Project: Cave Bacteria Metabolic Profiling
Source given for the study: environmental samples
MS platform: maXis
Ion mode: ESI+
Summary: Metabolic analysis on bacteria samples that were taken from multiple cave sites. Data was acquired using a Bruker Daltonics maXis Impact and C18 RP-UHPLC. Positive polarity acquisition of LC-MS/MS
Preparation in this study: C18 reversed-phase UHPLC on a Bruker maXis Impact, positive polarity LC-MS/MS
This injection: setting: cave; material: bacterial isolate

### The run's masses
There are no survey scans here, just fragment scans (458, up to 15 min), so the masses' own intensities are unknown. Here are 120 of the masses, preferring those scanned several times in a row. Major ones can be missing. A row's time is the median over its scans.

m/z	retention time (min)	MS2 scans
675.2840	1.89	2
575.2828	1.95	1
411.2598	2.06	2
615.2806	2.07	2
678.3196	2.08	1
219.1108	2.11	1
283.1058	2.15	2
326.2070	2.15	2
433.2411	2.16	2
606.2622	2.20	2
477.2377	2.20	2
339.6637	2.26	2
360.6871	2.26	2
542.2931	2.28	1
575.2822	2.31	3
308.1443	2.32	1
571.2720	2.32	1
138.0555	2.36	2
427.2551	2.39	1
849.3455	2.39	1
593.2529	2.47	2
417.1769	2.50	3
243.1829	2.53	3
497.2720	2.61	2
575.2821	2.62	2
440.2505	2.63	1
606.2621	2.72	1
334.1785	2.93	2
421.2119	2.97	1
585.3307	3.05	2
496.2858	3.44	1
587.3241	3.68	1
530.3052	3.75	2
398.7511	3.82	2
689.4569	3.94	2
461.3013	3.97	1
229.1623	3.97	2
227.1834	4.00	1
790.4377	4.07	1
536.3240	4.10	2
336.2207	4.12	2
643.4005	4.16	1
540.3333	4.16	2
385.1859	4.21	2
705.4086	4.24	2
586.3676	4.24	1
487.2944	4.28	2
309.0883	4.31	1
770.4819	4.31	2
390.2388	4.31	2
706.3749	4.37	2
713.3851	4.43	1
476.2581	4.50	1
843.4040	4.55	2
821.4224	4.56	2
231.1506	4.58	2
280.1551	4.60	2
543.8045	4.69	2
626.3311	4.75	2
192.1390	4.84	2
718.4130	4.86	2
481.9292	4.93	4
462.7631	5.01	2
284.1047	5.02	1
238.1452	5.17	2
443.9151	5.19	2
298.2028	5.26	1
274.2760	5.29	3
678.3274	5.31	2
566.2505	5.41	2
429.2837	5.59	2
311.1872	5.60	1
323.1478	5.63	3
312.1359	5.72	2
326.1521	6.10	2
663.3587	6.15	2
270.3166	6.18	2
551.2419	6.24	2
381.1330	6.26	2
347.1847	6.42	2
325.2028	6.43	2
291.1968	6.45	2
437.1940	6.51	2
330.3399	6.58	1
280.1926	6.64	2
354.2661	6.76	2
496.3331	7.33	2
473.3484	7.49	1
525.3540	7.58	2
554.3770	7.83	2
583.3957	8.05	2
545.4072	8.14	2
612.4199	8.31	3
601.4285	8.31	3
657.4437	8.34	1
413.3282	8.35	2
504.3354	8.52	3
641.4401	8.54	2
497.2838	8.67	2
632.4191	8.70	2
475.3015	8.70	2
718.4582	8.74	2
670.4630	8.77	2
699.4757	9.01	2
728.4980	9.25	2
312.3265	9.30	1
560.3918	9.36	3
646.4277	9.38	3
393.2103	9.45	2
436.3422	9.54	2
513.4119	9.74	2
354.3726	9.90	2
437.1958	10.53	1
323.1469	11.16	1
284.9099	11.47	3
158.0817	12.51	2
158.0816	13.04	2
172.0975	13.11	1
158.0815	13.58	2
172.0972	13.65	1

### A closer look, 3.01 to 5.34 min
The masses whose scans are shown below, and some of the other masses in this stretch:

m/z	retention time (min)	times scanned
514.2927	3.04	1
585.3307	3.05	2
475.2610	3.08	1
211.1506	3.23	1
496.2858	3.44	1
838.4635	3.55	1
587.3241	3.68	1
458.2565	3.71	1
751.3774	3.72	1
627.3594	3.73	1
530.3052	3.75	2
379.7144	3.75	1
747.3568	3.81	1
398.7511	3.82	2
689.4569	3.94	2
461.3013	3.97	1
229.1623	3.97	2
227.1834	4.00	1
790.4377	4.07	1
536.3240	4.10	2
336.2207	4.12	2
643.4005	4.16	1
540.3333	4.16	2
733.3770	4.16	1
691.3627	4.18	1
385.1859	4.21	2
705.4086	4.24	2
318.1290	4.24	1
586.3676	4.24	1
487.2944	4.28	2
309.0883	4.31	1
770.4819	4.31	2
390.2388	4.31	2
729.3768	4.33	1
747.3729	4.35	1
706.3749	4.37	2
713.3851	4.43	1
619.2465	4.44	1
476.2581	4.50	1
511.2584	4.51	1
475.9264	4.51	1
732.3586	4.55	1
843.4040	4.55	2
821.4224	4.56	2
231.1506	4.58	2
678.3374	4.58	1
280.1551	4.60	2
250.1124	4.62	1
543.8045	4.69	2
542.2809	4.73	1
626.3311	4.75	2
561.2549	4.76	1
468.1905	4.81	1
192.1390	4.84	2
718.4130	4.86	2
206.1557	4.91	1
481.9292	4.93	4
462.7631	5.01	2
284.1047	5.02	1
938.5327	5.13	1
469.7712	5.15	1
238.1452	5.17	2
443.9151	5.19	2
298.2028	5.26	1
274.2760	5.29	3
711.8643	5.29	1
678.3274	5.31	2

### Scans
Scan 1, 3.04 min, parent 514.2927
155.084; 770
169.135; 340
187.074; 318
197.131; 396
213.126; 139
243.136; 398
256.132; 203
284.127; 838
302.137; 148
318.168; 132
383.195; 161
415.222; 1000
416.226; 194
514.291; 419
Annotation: Likely formula C23H39N5O8 ([M+H]+, ion C23H40N5O8+).
Fragment ions:
  169.135: C9H17N2O+
  284.127: C12H18N3O5+
  302.137: C12H20N3O6+
  514.291: C23H40N5O8+ precursor

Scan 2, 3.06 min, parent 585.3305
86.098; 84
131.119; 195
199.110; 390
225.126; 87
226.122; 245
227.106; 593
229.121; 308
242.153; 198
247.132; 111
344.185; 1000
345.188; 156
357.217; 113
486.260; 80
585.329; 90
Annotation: Likely formula C26H44N6O9 ([M+H]+, ion C26H45N6O9+).
Fragment ions:
  86.098: C5H12N+
  131.119: C6H15N2O+
  226.122: C15H16NO+
  486.260: C21H36N5O8+
  585.329: C26H45N6O9+ precursor

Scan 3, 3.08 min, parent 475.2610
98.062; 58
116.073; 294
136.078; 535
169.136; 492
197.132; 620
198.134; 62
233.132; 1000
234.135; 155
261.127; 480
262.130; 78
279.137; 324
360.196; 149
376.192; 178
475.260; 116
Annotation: Likely formula C24H34N4O6 ([M+H]+, ion C24H35N4O6+). Class: Polypeptides.
Fragment ions:
  98.062: C5H8NO+
  116.073: C5H10NO2+
  197.132: C15H17+
  233.132: C18H17+
  261.127: C19H17O+
  475.260: C24H35N4O6+ precursor
Ranked candidates for C24H34N4O6 [M+H]+:
  CC(C)C(N)C(=O)N1CCCC1C(=O)NC(Cc1ccc(O)cc1)C(=O)N1CCCC1C(=O)O (in silico) 23%
  something else 77%

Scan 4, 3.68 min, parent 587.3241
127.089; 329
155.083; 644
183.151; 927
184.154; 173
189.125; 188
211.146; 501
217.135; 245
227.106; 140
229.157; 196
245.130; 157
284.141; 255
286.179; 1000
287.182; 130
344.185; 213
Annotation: Likely formula C29H42N6O7 ([M+H]+, ion C29H43N6O7+).
Fragment ions:
  127.089: C6H11N2O+
  155.083: C7H11N2O2+
  183.151: C10H19N2O+
  217.135: C13H17N2O+
Ranked candidates for C29H42N6O7 [M+H]+:
  CC(C)CC(NC(=O)C1CCCN1C(=O)C(Cc1ccccc1)NC(=O)C1CCCN1C(=O)CN)C(=O)NCC(=O)O (in silico) 9%
  CCC(C)C(NC(=O)C1CCCN1C(=O)C(Cc1ccccc1)NC(=O)C1CCCN1C(=O)CN)C(=O)NCC(=O)O (in silico) 3%
  something else 88%

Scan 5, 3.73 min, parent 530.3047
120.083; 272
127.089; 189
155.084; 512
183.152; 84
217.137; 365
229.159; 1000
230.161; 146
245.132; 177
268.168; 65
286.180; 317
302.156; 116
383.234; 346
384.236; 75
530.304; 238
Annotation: Likely formula C27H39N5O6 ([M+H]+, ion C27H40N5O6+). Class: Polypeptides.
Fragment ions:
  127.089: C6H11N2O+
  155.084: C12H11+
  229.159: C16H21O+
  245.132: C19H17+
  286.180: C18H24NO2+
  383.234: C23H31N2O3+
  530.304: C27H40N5O6+ precursor

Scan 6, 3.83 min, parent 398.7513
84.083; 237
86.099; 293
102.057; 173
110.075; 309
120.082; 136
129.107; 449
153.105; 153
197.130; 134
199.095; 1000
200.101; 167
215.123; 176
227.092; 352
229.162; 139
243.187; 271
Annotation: By mass alone: 84.083 C5H10N+.

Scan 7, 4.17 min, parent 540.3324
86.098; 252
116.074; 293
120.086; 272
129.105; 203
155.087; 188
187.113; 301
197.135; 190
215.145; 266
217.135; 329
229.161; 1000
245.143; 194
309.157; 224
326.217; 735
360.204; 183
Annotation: By mass alone: 86.098 C5H12N+.

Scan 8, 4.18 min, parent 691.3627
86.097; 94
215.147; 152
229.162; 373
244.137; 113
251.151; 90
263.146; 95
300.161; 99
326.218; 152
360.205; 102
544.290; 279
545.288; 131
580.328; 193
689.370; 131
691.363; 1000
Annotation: By mass alone: 86.097 C5H12N+.

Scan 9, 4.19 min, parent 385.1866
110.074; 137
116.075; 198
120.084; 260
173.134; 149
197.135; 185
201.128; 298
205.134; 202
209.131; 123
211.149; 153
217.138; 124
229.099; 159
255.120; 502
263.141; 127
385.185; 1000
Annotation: Unknown.

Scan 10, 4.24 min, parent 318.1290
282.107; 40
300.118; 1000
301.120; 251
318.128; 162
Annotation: C12H20N3O7+ fits the precursor's mass; [M+H]+ of C12H19N3O7. Structure not assigned.
Fragment ions:
  282.107: C12H16N3O5+
  300.118: C12H18N3O6+
  318.128: C12H20N3O7+ precursor

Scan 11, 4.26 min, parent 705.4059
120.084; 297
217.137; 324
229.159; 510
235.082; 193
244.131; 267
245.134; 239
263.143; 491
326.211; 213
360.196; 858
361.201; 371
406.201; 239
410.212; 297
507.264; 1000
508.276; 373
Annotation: Tentative composition C38H53N6O7+. A better scan would help confirm this.
Fragment ions:
  229.159: C16H21O+
  263.143: C19H19O+
  360.196: C24H26NO2+
  507.264: C28H35N4O5+

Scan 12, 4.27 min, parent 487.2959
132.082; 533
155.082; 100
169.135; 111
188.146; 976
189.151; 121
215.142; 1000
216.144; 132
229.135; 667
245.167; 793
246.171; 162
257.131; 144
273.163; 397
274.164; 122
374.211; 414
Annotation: Likely formula C26H38N4O5 ([M+H]+, ion C26H39N4O5+).
Fragment ions:
  132.082: C9H10N+
  155.082: C7H11N2O2+
  169.135: C9H17N2O+
  229.135: C14H17N2O+
  245.167: C15H21N2O+
  273.163: C16H21N2O2+

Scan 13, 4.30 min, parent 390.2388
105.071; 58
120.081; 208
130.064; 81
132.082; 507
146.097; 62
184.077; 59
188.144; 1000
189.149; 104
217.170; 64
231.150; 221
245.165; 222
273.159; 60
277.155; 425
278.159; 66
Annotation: Tentative composition C21H32N3O4+.
Fragment ions:
  105.071: C8H9+
  120.081: C8H10N+
  130.064: C9H8N+
  132.082: C9H10N+
  146.097: C10H12N+
  184.077: C12H10NO+
  188.144: C13H18N+
  217.170: C14H21N2+
  231.150: C14H19N2O+
  245.165: C15H21N2O+
  273.159: C16H21N2O2+
  277.155: C15H21N2O3+

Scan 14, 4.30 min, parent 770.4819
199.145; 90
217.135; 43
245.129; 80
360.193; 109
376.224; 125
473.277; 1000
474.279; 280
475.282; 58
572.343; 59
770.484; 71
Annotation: Likely formula C40H63N7O8 ([M+H]+, ion C40H64N7O8+). Class: Polypeptides.
Fragment ions:
  199.145: C10H19N2O2+
  217.135: C13H17N2O+
  245.129: C14H17N2O2+
  770.484: C40H64N7O8+ precursor
Ranked candidates for C40H63N7O8 [M+H]+:
  CC(C)CC(NC(=O)C(Cc1ccccc1)NC(=O)C1CCCN1C(=O)C1CCCN1C(=O)C(NC(=O)C(NC(=O)C(N)C(C)C)C(C)C)C(C)C)C(=O)O (in silico) 15%
  something else 85%

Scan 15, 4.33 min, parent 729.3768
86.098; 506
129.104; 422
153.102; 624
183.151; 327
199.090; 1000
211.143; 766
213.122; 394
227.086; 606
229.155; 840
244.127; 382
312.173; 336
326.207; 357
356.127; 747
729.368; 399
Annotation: Ranked ion formulas (unconfirmed): C43H49N6O5+ 0.53. If right, neutral C43H48N6O5, [M+H]+. Assuming C43H49N6O5+: fragment formulas: 326.207 C16H28N3O4+, 244.127 C10H18N3O4+, 229.155 C11H21N2O3+, 227.086 C18H11+, 183.151 C10H19N2O+, 153.102 C8H13N2O+, 129.104 C6H13N2O+, 86.098 C5H12N+.

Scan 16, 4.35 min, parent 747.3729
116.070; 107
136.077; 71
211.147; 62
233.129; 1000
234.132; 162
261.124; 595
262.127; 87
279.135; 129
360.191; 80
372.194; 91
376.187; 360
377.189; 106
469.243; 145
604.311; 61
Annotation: Likely formula C39H50N6O9 ([M+H]+, ion C39H51N6O9+). Class: Polypeptides.
Fragment ions:
  116.070: C5H10NO2+
  136.077: C8H10NO+
  233.129: C13H17N2O2+
  261.124: C14H17N2O3+

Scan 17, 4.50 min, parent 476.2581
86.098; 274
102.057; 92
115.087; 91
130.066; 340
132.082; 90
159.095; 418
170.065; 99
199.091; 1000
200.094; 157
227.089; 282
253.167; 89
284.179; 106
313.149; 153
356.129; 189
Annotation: By mass alone: 115.087 C5H11N2O+, 86.098 C5H12N+.

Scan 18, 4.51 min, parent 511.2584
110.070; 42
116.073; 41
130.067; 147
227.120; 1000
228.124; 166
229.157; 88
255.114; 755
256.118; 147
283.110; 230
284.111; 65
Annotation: Likely formula C27H34N4O6 ([M+H]+, ion C27H35N4O6+).
Fragment ions:
  110.070: C5H8N3+
  130.067: C9H8N+
  227.120: C14H15N2O+
  283.110: C16H15N2O3+

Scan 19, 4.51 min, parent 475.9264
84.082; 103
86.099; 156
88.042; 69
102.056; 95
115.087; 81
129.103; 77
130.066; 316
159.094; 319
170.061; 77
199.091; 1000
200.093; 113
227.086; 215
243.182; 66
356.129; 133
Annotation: By mass alone: 115.087 C5H11N2O+, 102.056 C4H8NO2+, 84.082 C5H10N+.

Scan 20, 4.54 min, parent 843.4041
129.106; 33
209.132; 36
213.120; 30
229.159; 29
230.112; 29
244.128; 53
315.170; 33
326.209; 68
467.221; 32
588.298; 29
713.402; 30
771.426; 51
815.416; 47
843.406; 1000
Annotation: Likely formula C41H56N8O10 ([M+Na]+, ion C41H56N8NaO10+). Another ion of the same compound would help confirm this.
Fragment ions:
  815.416: C40H56N8NaO9+
  843.406: C41H56N8NaO10+ precursor

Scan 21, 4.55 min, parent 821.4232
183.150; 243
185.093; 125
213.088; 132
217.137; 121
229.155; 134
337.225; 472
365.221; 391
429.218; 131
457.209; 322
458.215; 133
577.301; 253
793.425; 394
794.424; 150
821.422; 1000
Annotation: Comes out with scan 20, and the two masses fit one molecule, C41H56N8O10, as [M+Na]+ there and [M+H]+ here. So this ion is probably C41H57N8O10+.
Fragment ions:
  183.150: C10H19N2O+
  185.093: C8H13N2O3+
  229.155: C11H21N2O3+
  793.425: C40H57N8O9+
  821.422: C41H57N8O10+ precursor

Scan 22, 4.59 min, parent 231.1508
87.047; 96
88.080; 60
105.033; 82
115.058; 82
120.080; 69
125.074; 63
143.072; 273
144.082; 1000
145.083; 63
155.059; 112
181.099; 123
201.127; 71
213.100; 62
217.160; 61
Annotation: Likely formula C14H18N2O ([M+H]+, ion C14H19N2O+). Class: Indoles and derivatives.
Fragment ions:
  105.033: C7H5O+
  120.080: C8H10N+
  144.082: C10H10N+

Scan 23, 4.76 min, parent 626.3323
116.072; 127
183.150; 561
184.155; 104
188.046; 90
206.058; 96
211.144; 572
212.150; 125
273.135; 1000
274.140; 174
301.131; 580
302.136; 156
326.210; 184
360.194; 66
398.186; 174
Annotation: Likely formula C31H43N7O7 ([M+H]+, ion C31H44N7O7+).
Fragment ions:
  116.072: C5H10NO2+
  183.150: C10H19N2O+
  188.046: C9H6N3O2+
  211.144: C11H19N2O2+
  398.186: C20H24N5O4+

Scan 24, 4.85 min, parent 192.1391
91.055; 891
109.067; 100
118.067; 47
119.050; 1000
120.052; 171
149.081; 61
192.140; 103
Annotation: Composition C12H18NO+; not identified further. Class: Benzene and substituted derivatives. A better scan would help confirm this.
Fragment ions:
  91.055: C7H7+
  118.067: C8H8N+
  119.050: C8H7O+
  192.140: C12H18NO+ precursor

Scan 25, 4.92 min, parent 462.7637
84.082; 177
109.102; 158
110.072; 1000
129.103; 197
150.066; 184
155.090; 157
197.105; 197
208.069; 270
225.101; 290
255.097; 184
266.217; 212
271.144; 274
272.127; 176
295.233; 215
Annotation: By mass alone: 109.102 C8H13+, 84.082 C5H10N+.

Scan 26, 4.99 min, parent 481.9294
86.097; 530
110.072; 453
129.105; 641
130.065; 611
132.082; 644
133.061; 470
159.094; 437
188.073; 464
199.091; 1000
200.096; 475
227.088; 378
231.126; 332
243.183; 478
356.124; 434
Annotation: By mass alone: 86.097 C5H12N+.

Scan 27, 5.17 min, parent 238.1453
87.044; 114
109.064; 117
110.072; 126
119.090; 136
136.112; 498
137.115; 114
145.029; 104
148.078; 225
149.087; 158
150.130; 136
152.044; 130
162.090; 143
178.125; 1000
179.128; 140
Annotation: Tentative composition C13H20NO3+. Some main peaks are unassigned, so the spectrum may be mixed.

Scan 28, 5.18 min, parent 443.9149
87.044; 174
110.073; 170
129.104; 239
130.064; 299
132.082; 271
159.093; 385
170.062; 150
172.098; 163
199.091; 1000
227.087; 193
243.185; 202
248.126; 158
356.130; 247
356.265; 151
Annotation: By mass alone: 129.104 C6H13N2O+, 87.044 C4H7O2+.

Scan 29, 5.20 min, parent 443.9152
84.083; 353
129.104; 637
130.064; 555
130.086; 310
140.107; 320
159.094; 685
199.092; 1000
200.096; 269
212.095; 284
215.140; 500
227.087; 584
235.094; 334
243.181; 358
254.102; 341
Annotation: By mass alone: 129.104 C6H13N2O+.

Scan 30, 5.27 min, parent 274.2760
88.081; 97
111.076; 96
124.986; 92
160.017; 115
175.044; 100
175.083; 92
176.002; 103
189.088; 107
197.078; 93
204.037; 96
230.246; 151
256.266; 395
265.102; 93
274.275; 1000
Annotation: Tentative composition C16H36NO2+.

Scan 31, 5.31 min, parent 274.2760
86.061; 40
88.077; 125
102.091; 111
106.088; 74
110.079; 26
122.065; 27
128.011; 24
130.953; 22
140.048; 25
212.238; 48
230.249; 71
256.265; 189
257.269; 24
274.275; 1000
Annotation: Tentative composition C16H36NO2+.
Fragment ions:
  86.061: C4H8NO+
  88.077: C4H10NO+
  102.091: C5H12NO+
  212.238: C14H30N+
  230.249: C14H32NO+
  256.265: C16H34NO+
  274.275: C16H36NO2+ precursor
Ranked candidates:
  Lauryldiethanolamine, CCCCCCCCCCCCN(CCO)CCO as [M+H]+ 26%
  Palmitic acid, CCCCCCCCCCCCCCCC(=O)O as [M+NH4]+ 16%
  something else 58%

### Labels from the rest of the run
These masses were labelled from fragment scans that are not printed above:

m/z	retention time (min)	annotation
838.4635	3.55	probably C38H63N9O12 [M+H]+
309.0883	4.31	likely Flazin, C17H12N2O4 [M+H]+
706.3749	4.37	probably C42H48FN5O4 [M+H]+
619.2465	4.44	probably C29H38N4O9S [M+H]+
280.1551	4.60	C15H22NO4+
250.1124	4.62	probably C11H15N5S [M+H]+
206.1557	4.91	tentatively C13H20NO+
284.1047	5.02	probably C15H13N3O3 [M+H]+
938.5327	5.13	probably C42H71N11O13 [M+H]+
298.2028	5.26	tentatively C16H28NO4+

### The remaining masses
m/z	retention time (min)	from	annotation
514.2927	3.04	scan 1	probably C23H39N5O8 [M+H]+
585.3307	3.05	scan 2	probably C26H44N6O9 [M+H]+
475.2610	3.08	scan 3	probably C24H34N4O6 [M+H]+
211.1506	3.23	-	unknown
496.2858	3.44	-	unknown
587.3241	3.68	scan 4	probably C29H42N6O7 [M+H]+
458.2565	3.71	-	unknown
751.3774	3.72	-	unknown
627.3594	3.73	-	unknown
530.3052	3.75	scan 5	probably C27H39N5O6 [M+H]+
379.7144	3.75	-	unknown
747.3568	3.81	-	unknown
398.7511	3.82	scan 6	unknown
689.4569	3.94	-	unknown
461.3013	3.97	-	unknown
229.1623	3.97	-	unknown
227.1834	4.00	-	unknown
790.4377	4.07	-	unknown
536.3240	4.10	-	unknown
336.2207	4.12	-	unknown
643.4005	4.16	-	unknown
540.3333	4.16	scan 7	unknown
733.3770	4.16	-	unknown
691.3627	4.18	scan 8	unknown
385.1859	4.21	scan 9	unknown
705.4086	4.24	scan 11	tentatively C38H53N6O7+
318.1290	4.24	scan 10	probably C12H19N3O7 [M+H]+
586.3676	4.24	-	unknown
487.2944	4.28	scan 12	probably C26H38N4O5 [M+H]+
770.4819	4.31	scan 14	probably C40H63N7O8 [M+H]+
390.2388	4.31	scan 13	tentatively C21H32N3O4+
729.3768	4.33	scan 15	unknown
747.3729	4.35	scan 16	probably C39H50N6O9 [M+H]+
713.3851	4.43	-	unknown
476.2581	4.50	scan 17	unknown
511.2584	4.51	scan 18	probably C27H34N4O6 [M+H]+
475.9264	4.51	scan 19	unknown
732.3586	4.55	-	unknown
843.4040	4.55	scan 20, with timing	probably [M+Na]+ of the molecule that gives 821.4224 (C41H56N8O10)
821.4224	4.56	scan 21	probably C41H56N8O10 [M+H]+
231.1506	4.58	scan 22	probably C14H18N2O [M+H]+
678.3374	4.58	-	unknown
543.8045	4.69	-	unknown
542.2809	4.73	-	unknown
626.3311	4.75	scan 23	probably C31H43N7O7 [M+H]+
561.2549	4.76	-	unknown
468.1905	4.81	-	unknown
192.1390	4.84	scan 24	probably C12H18NO+
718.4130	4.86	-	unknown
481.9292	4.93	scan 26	unknown
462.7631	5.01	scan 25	unknown
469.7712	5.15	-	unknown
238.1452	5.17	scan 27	tentatively C13H20NO3+ (the spectrum may be mixed)
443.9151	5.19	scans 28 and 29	unknown
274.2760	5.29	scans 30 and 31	tentatively C16H36NO2+
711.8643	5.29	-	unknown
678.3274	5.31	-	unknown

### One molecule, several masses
- At 4.56 min, 2 masses probably come from one molecule, C41H56N8O10: 821.4224 [M+H]+ and 843.4040 [M+Na]+.